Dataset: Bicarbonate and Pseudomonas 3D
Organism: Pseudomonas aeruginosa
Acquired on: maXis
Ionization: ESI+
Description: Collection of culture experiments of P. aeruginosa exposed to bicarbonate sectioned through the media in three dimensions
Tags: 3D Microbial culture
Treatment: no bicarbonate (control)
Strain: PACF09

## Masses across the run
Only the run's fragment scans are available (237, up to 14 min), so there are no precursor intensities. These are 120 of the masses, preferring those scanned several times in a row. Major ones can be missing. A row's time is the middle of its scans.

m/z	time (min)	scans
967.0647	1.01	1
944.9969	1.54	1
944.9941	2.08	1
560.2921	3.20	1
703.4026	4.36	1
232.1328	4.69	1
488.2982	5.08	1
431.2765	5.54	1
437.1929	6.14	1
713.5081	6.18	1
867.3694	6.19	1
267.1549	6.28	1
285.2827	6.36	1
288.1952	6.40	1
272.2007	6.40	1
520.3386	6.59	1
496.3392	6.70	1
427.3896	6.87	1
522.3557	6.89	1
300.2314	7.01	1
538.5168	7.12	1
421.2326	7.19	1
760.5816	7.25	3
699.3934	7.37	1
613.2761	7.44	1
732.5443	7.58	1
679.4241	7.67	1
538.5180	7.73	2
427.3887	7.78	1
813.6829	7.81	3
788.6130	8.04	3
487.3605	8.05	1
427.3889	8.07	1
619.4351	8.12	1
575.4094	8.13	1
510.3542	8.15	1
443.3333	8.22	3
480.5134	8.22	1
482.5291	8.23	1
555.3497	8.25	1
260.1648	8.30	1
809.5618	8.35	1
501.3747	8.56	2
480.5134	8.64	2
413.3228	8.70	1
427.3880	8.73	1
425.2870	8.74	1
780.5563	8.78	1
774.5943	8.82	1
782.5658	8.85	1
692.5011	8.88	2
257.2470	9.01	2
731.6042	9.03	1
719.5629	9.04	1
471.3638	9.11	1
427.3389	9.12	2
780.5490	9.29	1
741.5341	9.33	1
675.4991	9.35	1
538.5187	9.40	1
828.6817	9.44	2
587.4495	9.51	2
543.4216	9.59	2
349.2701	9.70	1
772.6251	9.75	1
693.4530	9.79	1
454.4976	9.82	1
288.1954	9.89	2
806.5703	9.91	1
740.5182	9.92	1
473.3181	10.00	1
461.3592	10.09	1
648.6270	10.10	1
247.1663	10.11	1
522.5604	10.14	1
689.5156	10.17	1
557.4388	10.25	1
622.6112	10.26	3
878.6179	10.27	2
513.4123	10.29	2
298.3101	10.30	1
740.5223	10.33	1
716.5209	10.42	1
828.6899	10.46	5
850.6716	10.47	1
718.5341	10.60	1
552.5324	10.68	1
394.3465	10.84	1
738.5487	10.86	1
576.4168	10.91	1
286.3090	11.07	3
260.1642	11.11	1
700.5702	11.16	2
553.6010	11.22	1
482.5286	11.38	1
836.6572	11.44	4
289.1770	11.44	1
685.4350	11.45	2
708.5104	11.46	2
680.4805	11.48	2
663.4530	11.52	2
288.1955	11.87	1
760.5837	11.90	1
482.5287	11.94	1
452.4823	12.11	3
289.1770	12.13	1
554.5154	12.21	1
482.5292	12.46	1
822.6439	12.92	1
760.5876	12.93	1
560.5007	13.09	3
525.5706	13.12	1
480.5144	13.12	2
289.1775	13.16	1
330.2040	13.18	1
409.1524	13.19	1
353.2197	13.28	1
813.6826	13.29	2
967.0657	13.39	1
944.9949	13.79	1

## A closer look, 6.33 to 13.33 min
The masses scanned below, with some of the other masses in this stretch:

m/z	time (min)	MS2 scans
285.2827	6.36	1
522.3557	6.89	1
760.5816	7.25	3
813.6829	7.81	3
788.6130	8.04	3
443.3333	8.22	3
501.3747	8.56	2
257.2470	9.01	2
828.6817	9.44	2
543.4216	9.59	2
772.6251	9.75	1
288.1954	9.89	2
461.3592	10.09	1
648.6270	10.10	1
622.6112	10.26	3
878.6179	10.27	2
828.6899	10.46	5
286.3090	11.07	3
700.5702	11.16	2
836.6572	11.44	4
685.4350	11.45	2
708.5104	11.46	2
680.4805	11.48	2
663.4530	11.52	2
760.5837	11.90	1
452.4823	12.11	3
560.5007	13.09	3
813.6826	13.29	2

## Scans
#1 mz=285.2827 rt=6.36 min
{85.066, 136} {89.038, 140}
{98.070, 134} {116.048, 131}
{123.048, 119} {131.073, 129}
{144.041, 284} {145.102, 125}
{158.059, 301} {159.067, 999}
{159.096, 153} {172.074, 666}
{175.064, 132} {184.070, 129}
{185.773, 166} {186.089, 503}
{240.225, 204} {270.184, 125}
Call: Losses from the precursor: C2H7N to 240.225. Small ions: 85.066 C5H9O+.

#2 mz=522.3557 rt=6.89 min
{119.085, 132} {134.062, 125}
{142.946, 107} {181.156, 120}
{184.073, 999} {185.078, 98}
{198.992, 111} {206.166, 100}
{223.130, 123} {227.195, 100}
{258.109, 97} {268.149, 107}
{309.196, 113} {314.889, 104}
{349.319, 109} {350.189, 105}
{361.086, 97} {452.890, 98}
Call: Ion formula C26H53NO7P+; adduct and structure open. Estimated probability 0.92. Likely class: Glycerophospholipids.
Annotated peaks:
119.085 C9H11+
184.073 C5H15NO4P+
258.109 C8H21NO6P+

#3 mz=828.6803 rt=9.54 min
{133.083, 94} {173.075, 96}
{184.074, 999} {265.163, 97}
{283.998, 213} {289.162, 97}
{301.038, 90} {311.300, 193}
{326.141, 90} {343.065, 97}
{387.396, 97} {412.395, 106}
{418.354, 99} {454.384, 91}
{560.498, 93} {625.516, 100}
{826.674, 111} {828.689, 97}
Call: [M+H]+ of PC O-40:2, C48H94NO7P (rule-based lipid annotation).
Annotated peaks:
184.074 C5H15NO4P+
387.396 C28H51+
412.395 C29H50N+
625.516 C34H74O7P+
828.689 precursor

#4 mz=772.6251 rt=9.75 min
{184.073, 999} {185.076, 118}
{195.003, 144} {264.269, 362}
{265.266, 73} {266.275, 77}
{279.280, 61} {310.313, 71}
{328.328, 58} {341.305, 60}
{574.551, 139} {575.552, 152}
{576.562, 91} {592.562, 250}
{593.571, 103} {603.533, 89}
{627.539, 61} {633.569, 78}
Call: Level 3: PC O-36:2 | C44H86NO7P | [M+H]+.
Annotated peaks:
184.073 C5H15NO4P+
264.269 C18H34N+
341.305 C21H41O3+
603.533 C39H71O4+
627.539 C41H71O4+

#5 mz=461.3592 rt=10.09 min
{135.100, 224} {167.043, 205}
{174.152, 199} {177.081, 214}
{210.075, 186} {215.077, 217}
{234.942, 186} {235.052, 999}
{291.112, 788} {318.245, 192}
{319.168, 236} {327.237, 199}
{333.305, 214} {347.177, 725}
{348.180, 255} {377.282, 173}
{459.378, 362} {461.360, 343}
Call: Unknown.

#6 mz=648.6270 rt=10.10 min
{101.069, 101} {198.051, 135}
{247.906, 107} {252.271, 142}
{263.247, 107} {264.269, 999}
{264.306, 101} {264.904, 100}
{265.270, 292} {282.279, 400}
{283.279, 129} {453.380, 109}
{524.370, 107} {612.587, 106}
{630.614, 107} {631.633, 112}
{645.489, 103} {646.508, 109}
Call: Fragments are those of a ceramide. Mass fits Cer 18:1;O2/24:1, C42H81NO3, as [M+H]+.
Annotated peaks:
264.269 C18H34N+
282.279 C18H36NO+
612.587 C42H76O2+•
630.614 C42H80NO2+ (H2O lost)

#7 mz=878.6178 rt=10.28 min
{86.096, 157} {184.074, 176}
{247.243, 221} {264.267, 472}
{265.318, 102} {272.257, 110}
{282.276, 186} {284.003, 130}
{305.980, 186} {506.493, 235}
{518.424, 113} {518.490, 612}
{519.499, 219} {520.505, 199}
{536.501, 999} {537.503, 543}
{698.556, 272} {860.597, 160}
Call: Losses from the precursor: C6H12O6 to 698.556. Small ions: 86.096 C5H12N+. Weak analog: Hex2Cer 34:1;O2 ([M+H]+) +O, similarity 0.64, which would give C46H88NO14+.

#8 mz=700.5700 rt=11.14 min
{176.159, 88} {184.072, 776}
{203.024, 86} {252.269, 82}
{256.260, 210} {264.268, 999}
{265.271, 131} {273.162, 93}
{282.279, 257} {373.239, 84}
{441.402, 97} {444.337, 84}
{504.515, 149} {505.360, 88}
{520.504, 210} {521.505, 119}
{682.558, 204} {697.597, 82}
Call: Fragments are those of a hexosylceramide. Mass fits HexCer 18:1;O2/16:0, C40H77NO8, as [M+H]+.
Annotated peaks:
252.269 C17H34N+
264.268 C18H34N+
273.162 C21H21+
282.279 C18H36NO+
504.515 C34H66NO+ (C6H12O7 lost)
520.504 C34H66NO2+ (C6H12O6 lost)
521.505 C38H65+
682.558 C40H76NO7+ (H2O lost)

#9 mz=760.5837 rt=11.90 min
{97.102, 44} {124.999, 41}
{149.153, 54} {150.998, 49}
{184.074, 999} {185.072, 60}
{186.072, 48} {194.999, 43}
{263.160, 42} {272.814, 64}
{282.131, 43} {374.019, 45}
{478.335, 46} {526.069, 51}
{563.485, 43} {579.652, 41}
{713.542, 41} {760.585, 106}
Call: [M+H]+ of PC 34:1, C42H82NO8P. Estimated probability 0.98.
Annotated peaks:
97.102 C7H13+
124.999 C2H6O4P+
713.542 C41H78O7P+ (CH5NO lost)
760.585 precursor

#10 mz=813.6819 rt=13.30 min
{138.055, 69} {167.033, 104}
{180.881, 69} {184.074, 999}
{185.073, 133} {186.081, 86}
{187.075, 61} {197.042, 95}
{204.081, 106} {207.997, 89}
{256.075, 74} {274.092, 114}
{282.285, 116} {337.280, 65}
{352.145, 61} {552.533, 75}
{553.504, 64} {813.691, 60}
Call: C47H94N2O6P+; most likely C47H93N2O6P as [M+H]+. No structure assigned. Estimated probability 0.74. Likely class: Sphingolipids.
Annotated peaks:
138.055 C7H8NO2+
184.074 C5H15NO4P+
187.075 C12H11O2+
204.081 C15H10N+
552.533 C35H70NO3+
813.691 precursor

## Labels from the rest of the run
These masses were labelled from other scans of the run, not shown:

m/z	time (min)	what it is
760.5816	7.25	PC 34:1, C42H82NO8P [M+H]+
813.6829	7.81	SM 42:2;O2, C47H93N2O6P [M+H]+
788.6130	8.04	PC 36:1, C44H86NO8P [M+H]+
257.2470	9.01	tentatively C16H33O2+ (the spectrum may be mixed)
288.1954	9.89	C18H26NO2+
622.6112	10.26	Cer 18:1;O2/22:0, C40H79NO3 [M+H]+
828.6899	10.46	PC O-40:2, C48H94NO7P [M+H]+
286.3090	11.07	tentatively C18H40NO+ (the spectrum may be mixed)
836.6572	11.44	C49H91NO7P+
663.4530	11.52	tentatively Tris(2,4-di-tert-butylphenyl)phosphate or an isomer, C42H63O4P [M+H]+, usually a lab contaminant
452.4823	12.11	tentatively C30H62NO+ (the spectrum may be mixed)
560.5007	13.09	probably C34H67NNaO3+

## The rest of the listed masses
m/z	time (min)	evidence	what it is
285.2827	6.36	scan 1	unknown
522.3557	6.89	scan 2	C26H53NO7P+
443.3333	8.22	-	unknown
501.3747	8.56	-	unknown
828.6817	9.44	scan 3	PC O-40:2, C48H94NO7P [M+H]+
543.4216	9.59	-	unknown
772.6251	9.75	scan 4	PC O-36:2, C44H86NO7P [M+H]+
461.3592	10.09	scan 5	unknown
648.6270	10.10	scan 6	Cer 18:1;O2/24:1, C42H81NO3 [M+H]+
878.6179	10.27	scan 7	unknown
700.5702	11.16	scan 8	HexCer 18:1;O2/16:0, C40H77NO8 [M+H]+
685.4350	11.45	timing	probably [M+Na]+ of the molecule that gives 663.4530 (tentatively Tris(2,4-di-tert-butylphenyl)phosphate or an isomer), usually a lab contaminant
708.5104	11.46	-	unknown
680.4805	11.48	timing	probably [M+NH4]+ of the molecule that gives 663.4530 (tentatively Tris(2,4-di-tert-butylphenyl)phosphate or an isomer), usually a lab contaminant
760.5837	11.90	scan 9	PC 34:1, C42H82NO8P [M+H]+
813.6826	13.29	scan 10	probably C47H93N2O6P [M+H]+

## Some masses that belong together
- At 11.52 min, 3 masses probably come from one molecule, tentatively Tris(2,4-di-tert-butylphenyl)phosphate or an isomer (C42H63O4P), usually a lab contaminant: 663.4530 [M+H]+, 685.4350 [M+Na]+ and 680.4805 [M+NH4]+.